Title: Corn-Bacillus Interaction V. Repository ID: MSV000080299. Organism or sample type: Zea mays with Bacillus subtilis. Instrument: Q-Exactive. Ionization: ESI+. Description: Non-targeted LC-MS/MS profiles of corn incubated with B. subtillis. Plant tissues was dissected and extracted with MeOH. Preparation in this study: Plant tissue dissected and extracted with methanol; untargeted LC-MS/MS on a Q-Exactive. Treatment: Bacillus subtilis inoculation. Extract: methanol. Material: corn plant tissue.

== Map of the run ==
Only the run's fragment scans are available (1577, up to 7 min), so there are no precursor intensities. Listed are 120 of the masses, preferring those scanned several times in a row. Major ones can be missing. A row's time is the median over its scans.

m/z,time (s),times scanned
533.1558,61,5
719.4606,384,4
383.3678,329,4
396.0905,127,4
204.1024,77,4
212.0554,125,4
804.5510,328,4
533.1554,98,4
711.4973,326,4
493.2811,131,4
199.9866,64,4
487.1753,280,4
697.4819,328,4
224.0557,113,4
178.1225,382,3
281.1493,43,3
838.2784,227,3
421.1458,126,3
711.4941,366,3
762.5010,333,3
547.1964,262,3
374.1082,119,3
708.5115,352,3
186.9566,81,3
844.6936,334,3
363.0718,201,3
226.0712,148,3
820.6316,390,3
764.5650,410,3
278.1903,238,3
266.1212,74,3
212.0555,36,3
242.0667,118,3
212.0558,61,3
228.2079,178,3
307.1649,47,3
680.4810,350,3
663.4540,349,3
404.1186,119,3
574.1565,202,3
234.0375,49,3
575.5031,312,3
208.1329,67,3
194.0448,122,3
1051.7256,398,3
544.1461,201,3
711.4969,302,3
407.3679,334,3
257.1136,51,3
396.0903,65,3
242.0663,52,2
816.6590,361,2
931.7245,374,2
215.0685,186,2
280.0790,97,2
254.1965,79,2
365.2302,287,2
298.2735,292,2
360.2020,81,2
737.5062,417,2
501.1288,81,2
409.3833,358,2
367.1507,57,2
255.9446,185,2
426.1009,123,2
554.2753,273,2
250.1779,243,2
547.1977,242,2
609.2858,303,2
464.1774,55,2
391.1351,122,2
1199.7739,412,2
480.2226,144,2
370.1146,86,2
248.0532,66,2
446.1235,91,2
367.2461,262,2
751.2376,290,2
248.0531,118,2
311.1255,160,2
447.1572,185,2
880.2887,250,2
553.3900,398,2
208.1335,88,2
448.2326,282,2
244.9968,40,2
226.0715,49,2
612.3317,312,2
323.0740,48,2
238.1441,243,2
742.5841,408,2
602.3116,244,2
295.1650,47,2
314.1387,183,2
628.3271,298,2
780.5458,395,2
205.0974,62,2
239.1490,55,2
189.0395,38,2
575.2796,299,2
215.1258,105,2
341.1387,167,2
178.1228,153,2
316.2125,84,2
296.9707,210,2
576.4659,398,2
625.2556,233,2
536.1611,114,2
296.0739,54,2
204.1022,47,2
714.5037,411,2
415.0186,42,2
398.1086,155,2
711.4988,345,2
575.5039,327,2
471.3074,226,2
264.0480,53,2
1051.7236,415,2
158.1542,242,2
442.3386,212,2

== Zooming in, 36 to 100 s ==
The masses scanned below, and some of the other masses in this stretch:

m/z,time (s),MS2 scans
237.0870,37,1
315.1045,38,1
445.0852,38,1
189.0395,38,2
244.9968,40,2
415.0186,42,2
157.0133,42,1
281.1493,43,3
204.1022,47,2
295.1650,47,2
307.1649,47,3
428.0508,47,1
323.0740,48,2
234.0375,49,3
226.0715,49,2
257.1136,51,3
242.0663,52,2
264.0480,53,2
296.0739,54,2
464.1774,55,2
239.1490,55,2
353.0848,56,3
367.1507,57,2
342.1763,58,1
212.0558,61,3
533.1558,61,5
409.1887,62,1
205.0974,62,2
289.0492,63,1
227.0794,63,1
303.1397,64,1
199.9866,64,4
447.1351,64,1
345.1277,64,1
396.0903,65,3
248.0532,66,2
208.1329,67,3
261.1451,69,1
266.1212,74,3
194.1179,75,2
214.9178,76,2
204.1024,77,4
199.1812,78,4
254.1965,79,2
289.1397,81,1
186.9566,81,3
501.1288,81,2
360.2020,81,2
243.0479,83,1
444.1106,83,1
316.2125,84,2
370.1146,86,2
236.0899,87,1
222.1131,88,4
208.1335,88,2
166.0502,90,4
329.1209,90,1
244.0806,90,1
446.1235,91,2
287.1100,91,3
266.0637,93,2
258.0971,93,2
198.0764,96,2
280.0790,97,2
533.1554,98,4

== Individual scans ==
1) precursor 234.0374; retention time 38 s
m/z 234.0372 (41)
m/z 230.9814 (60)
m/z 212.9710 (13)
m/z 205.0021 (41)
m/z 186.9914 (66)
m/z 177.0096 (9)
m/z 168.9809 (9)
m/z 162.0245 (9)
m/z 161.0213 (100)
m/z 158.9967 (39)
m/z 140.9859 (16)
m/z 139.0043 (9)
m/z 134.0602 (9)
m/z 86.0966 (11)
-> Ion formula C9H9NNaO5+; adduct and structure open. This ion alone may not settle the call. Much of the strong signal is not assigned to this ion.

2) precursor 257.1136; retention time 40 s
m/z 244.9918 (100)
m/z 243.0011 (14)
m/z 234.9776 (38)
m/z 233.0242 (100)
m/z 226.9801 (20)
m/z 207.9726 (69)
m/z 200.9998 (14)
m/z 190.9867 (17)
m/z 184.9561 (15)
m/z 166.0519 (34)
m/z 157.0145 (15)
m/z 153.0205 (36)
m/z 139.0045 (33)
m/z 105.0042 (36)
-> Ion formula probably C11H17N2O5+. This scan alone may not settle the call. Much of the strong signal is not assigned to this ion.

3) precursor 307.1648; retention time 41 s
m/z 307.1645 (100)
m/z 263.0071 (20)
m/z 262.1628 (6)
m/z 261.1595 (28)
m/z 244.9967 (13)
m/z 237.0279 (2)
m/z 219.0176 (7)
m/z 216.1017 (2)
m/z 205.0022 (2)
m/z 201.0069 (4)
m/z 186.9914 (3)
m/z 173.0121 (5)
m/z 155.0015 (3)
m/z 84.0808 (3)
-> Reads as calcium adduct ion (CaC10H27N4O4+).

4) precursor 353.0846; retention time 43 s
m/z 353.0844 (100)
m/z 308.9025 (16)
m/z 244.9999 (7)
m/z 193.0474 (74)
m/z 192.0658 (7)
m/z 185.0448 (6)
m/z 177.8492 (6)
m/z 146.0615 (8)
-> Ion C14H18NaO9+, likely [M+Na]+ of C14H18O9; structure open.
Peak assignments: 185.0448 = C8H9O5+ | 193.0474 = C8H10NaO4+ | 353.0844 = precursor

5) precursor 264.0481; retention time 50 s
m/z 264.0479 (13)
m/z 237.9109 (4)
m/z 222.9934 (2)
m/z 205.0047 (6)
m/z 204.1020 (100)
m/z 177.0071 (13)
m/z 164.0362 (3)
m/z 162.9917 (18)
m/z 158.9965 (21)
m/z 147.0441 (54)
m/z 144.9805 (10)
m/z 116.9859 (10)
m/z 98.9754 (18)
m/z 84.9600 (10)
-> Ion formula probably C10H11NNaO6+. This ion alone may not settle the call. Much of the strong signal is not assigned to this ion.

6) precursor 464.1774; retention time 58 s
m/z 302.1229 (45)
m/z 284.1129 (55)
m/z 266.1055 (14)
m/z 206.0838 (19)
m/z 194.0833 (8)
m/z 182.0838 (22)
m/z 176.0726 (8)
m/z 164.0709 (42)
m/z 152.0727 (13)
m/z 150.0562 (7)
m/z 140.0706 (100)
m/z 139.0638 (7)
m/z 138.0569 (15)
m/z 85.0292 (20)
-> Ion C19H30NO12+, likely [M+H]+ of C19H29NO12; structure open.
Peak assignments: 85.0292 = C4H5O2+ | 140.0706 = C7H10NO2+ | 164.0709 = C9H10NO2+ | 284.1129 = C13H18NO6+ | 302.1229 = C13H20NO7+

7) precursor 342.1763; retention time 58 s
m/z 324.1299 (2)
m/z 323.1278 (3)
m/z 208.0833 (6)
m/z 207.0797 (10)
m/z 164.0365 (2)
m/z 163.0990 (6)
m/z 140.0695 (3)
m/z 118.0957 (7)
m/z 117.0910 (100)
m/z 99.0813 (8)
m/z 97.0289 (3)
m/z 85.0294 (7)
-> Ion C13H28NO9+, likely [M+NH4]+ of C13H24O9; structure open. This scan alone may not settle the call.
Peak assignments: 99.0813 = C6H11O+ | 117.0910 = C6H13O2+

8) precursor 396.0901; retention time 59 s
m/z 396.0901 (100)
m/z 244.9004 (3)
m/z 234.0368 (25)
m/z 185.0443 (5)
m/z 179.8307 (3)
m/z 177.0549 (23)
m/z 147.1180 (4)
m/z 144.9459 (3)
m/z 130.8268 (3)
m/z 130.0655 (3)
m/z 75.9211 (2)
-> [M+Na]+ of C15H19NO10; a weak lead is DIMBOA + O-Hex, COc1ccc2c(c1)OC(OC1OC(CO)C(O)C(O)C1O)C(=O)N2O or something close to it.
Peak assignments: 130.0655 = C9H8N+ | 177.0549 = C10H9O3+ | 185.0443 = C8H9O5+ | 234.0368 = C9H9NNaO5+ | 396.0901 = precursor

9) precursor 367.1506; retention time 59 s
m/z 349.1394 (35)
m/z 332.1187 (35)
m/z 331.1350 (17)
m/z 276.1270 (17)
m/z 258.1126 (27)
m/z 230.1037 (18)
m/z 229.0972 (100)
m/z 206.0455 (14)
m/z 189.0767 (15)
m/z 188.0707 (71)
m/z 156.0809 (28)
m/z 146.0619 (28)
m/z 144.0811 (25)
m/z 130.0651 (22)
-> [M+H]+ of C17H22N2O7; probably 1-beta-D-Glucopyranosyl-L-tryptophan, NC(Cc1cn(C2OC(CO)C(O)C(O)C2O)c2ccccc12)C(=O)O or a near isomer.
Peak assignments: 130.0651 = C9H8N+ | 144.0811 = C10H10N+ | 156.0809 = C11H10N+ | 188.0707 = C11H10NO2+ | 206.0455 = C10H8NO4+ | 229.0972 = C13H13N2O2+ | 258.1126 = C15H16NO3+ | 349.1394 = C17H21N2O6+

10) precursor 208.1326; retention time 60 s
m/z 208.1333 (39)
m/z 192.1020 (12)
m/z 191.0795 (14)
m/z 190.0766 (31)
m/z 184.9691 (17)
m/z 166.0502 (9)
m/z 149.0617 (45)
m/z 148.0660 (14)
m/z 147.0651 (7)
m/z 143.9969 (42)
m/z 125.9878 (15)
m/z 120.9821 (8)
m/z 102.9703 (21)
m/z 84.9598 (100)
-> Ion formula probably C12H18NO2+. Much of the strong signal is not assigned to this ion.

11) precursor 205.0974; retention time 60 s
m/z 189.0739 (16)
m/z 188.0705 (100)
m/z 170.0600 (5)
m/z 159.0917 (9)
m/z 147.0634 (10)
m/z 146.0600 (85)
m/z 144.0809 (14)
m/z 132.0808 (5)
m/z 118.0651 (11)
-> C11H12N2O2, seen as [M+H]+. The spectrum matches Tryptophan, NC(Cc1c[nH]c2ccccc12)C(=O)O (MSI level 2). Ambiguous: O=C(O)CNCc1c[nH]c2ccccc12 fits too.
Peak assignments: 118.0651 = C8H8N+ | 132.0808 = C9H10N+ | 144.0809 = C10H10N+ | 146.0600 = C9H8NO+ | 159.0917 = C10H11N2+ | 170.0600 = C11H8NO+ | 188.0705 = C11H10NO2+

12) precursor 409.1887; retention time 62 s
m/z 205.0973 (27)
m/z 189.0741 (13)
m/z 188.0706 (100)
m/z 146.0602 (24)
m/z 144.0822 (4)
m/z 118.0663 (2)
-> Elutes with scan 11, and together they fit one molecule, C11H12N2O2, as [M+H]+ there and [2M+H]+ here. That would make the ion C22H25N4O4+.
Peak assignments: 146.0602 = C9H8NO+ | 188.0706 = C11H10NO2+ | 205.0973 = C11H13N2O2+

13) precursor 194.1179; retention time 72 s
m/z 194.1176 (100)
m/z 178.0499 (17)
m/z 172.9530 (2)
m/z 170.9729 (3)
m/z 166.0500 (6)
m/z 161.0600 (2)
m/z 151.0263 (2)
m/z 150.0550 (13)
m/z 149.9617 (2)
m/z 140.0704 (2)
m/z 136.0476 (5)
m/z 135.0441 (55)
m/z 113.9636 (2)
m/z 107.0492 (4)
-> Ion formula C11H16NO2+; adduct and structure open.
Peak assignments: 107.0492 = C7H7O+ | 135.0441 = C8H7O2+ | 150.0550 = C8H8NO2+ | 194.1176 = precursor

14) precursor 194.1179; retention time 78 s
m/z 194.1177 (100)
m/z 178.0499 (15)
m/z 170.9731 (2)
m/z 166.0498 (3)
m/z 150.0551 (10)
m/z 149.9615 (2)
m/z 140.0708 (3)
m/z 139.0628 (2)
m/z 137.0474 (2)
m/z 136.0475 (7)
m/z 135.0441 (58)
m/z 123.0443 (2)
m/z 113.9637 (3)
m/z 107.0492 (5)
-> Ion formula C11H16NO2+; adduct and structure open.
Peak assignments: 107.0492 = C7H7O+ | 135.0441 = C8H7O2+ | 140.0708 = C7H10NO2+ | 150.0551 = C8H8NO2+ | 194.1177 = precursor

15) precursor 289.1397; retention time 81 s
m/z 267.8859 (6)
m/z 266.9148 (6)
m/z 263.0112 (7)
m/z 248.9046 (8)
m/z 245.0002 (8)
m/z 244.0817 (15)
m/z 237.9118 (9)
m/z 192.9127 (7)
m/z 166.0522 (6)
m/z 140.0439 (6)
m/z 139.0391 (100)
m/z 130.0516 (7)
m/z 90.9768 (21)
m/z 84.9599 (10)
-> Ion formula probably C12H21N2O6+.
Peak assignments: 139.0391 = C7H7O3+ | 244.0817 = C10H14NO6+

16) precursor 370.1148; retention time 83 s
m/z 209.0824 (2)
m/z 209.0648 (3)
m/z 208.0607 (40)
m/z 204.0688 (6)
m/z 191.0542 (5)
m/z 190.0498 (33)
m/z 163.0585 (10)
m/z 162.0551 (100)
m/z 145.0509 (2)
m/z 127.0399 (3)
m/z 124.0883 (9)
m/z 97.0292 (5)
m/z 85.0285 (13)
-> Ion C16H20NO9+, likely [M+H]+ of C16H19NO9; structure open.
Ranked candidates for C16H19NO9 [M+H]+: 7-hydroxy-2-oxindole-3-acetic acid beta-glucoside, O=C(O)CC1C(=O)Nc2c(OC3OC(CO)C(O)C(O)C3O)cccc21 15% | not listed 85%
Peak assignments: 85.0285 = C4H5O2+ | 97.0292 = C5H5O2+ | 162.0551 = C9H8NO2+ | 190.0498 = C10H8NO3+ | 208.0607 = C10H10NO4+

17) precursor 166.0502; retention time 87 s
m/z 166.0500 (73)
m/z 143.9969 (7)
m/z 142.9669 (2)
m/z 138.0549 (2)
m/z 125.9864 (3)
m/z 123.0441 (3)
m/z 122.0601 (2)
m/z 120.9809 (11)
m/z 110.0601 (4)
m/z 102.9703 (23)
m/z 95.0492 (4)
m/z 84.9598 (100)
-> Reads as calcium adduct ion (CaC2H12N3O3+).

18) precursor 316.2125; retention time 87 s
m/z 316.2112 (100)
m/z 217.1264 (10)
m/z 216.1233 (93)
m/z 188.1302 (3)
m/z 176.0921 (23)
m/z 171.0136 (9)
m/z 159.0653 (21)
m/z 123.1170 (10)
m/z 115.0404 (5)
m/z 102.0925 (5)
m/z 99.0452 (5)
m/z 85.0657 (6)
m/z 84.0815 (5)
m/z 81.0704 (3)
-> [M+H]+ of C16H29NO5; best candidate, uncertain: COC(=O)CCC(=O)OCCN1C(C)(C)CC(O)CC1(C)C.
Ranked candidates for C16H29NO5 [M+H]+: COC(=O)CCC(=O)OCCN1C(C)(C)CC(O)CC1(C)C 64% | C=C(CC(=O)OC)OOCCN1C(C)(C)CC(O)CC1(C)C 6% | COC(=O)CCC(=O)OCCN1C(C)(C)CCC(O)C1(C)C 3% | not listed 27%
Peak assignments: 84.0815 = C5H10N+ | 85.0657 = C5H9O+ | 123.1170 = C9H15+ | 159.0653 = C7H11O4+ | 176.0921 = C7H14NO4+ | 216.1233 = C10H18NO4+ | 316.2112 = precursor

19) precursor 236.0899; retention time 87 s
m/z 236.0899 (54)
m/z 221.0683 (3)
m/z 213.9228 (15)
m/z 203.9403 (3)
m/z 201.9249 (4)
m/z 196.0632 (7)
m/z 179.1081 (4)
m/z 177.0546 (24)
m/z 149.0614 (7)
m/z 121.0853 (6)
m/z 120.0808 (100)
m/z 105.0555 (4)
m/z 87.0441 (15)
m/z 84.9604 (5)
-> Ion formula C10H15NNaO4+; adduct and structure open. This ion alone may not settle the call.
Peak assignments: 87.0441 = C4H7O2+ | 120.0808 = C8H10N+ | 177.0546 = C10H9O3+ | 236.0899 = precursor

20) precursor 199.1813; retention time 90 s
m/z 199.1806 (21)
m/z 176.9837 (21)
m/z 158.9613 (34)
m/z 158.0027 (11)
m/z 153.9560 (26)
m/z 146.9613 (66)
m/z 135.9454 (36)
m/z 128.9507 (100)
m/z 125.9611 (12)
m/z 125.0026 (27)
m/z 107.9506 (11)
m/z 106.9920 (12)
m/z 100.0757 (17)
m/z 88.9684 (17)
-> Ion formula probably C11H23N2O+. This spectrum alone may not be enough to confirm it. Much of the strong signal is not assigned to this ion.

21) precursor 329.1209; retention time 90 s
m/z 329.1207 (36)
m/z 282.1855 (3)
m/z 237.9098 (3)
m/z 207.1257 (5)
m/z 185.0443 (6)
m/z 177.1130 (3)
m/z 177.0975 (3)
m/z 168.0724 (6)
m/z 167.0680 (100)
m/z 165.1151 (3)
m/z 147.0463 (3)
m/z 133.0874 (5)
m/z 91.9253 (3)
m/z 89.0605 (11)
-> Ion C13H22NaO8+, likely [M+Na]+ of C13H22O8; structure open.
Peak assignments: 89.0605 = C4H9O2+ | 167.0680 = C7H12NaO3+ | 185.0443 = C8H9O5+ | 329.1207 = precursor

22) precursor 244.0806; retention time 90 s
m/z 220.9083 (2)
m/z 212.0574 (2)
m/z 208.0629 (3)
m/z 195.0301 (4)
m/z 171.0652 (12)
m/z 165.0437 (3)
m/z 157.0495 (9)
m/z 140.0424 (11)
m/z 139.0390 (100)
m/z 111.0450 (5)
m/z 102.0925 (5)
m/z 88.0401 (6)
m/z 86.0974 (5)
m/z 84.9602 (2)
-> Ion formula probably C10H14NO6+.
Peak assignments: 88.0401 = C3H6NO2+ | 111.0450 = C6H7O2+ | 139.0390 = C7H7O3+ | 157.0495 = C7H9O4+ | 171.0652 = C8H11O4+

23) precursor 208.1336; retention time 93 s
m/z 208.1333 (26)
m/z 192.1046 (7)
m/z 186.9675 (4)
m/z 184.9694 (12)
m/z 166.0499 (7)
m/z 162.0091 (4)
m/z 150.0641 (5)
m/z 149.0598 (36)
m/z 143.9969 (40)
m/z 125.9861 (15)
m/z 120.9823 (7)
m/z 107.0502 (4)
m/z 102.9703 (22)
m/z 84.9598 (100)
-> Ion formula probably C12H18NO2+. Much of the strong signal is not assigned to this ion.

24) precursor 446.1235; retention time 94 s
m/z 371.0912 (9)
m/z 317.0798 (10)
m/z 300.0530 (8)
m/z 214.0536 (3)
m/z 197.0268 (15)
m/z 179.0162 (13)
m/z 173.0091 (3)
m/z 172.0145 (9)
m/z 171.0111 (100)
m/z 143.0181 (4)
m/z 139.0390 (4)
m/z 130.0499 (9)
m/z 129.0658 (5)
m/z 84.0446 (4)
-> Ion C17H24N3O9S+, likely [M+H]+ of C17H23N3O9S; structure open.
Ranked candidates for C17H23N3O9S [M+H]+: COc1cc(O)cc(SCC(NC(=O)CCC(N)C(=O)O)C(=O)NCC(=O)O)c1O 7% | Cc1c(O)cc(O)c(O)c1SCC(NC(=O)CCC(N)C(=O)O)C(=O)NCC(=O)O (in silico) 4% | Cc1cc(O)c(O)c(O)c1SCC(NC(=O)CCC(N)C(=O)O)C(=O)NCC(=O)O (in silico) 4% | Cc1c(SCC(NC(=O)CCC(N)C(=O)O)C(=O)NCC(=O)O)cc(O)c(O)c1O (in silico) 3% | not listed 82%
Peak assignments: 84.0446 = C4H6NO+ | 129.0658 = C5H9N2O2+ | 130.0499 = C5H8NO3+ | 171.0111 = C7H7O3S+ | 179.0162 = C9H7O2S+ | 197.0268 = C9H9O3S+ | 300.0530 = C12H14NO6S+ | 317.0798 = C12H17N2O6S+ | 371.0912 = C15H19N2O7S+

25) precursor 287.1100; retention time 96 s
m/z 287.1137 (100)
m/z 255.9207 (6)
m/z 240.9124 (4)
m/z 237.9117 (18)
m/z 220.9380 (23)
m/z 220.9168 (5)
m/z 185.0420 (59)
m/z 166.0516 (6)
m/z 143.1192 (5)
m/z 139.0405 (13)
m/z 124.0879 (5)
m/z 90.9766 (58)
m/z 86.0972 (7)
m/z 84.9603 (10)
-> Fragments with one fitting formula: 86.0972 C5H12N+.

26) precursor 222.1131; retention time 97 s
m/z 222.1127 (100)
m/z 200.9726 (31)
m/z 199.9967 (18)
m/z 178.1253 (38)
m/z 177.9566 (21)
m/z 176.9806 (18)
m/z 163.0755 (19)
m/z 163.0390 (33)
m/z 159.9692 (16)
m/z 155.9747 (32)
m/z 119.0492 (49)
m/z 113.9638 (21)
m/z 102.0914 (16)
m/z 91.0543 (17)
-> Ion formula C12H16NO3+; adduct and structure open.

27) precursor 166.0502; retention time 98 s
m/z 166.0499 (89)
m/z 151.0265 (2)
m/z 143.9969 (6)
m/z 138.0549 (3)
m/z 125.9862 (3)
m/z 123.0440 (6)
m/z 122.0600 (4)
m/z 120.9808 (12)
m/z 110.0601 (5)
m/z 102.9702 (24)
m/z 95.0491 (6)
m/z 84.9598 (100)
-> Ion formula C8H8NO3+; adduct and structure open. May be an in-source fragment. Much of the strong signal is not assigned to this ion.

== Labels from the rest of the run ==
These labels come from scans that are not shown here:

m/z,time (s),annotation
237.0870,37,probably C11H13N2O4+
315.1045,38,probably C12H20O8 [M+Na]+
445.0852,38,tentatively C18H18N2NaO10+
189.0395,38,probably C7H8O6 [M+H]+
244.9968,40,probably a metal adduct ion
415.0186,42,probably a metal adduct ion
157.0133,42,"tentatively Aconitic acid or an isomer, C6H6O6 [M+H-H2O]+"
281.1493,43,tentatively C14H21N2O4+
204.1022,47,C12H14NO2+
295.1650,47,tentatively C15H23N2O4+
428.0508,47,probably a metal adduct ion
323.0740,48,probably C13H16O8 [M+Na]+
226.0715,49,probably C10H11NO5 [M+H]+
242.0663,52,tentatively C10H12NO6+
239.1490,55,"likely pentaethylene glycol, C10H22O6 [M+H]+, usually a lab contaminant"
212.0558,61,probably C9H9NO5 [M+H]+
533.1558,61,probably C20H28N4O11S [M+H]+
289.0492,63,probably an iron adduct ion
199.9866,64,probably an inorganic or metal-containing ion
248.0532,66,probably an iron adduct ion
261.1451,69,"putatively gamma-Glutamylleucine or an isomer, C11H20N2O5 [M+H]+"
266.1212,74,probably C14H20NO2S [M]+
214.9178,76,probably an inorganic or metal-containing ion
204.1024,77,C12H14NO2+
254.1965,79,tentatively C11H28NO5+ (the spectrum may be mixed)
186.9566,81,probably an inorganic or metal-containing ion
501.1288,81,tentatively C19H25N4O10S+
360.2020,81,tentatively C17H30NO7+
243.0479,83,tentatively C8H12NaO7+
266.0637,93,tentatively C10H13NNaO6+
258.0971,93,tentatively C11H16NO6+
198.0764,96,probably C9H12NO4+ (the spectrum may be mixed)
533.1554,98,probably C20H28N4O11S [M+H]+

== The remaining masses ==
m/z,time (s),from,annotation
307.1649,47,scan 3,probably a calcium adduct ion
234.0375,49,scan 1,probably C9H9NNaO5+ (the spectrum may be mixed)
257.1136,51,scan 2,tentatively C11H17N2O5+ (the spectrum may be mixed)
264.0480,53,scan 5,tentatively C10H11NNaO6+ (the spectrum may be mixed)
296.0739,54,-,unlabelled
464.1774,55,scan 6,probably C19H29NO12 [M+H]+
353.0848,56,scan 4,probably C14H18O9 [M+Na]+
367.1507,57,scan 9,"likely 1-beta-D-Glucopyranosyl-L-tryptophan or an isomer, C17H22N2O7 [M+H]+"
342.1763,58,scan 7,probably C13H24O9 [M+NH4]+
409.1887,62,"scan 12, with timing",probably [2M+H]+ of the molecule that gives 205.0974 (putatively Tryptophan or an isomer)
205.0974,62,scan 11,"putatively Tryptophan or an isomer, C11H12N2O2 [M+H]+"
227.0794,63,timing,probably [M+Na]+ of the molecule that gives 205.0974 (putatively Tryptophan or an isomer)
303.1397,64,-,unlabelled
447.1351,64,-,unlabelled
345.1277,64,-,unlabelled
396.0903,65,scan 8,"tentatively DIMBOA + O-Hex or an isomer, C15H19NO10 [M+Na]+"
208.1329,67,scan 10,tentatively C12H18NO2+ (the spectrum may be mixed)
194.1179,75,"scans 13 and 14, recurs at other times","C11H16NO2+ (perhaps background, or a peak's tail)"
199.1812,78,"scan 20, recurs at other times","tentatively C11H23N2O+ (the spectrum may be mixed) (perhaps background, or a peak's tail)"
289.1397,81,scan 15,tentatively C12H21N2O6+
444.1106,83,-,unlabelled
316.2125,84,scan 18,"tentatively COC(=O)CCC(=O)OCCN1C(C)(C)CC(O)CC1(C)C, C16H29NO5 [M+H]+, usually a lab contaminant"
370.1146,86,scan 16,probably C16H19NO9 [M+H]+
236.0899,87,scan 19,probably C10H15NNaO4+
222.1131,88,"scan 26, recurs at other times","probably C12H16NO3+ (perhaps background, or a peak's tail)"
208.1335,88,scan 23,tentatively C12H18NO2+ (the spectrum may be mixed)
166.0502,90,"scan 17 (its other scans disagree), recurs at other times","probably a calcium adduct ion (perhaps background, or a peak's tail)"
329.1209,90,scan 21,probably C13H22O8 [M+Na]+
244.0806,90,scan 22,tentatively C10H14NO6+
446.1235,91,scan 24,probably C17H23N3O9S [M+H]+
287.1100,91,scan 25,unlabelled
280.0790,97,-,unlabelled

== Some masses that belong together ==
- At 62 s, 3 masses probably come from one molecule, putatively Tryptophan or an isomer (C11H12N2O2): 205.0974 [M+H]+, 227.0794 [M+Na]+ and 409.1887 [2M+H]+.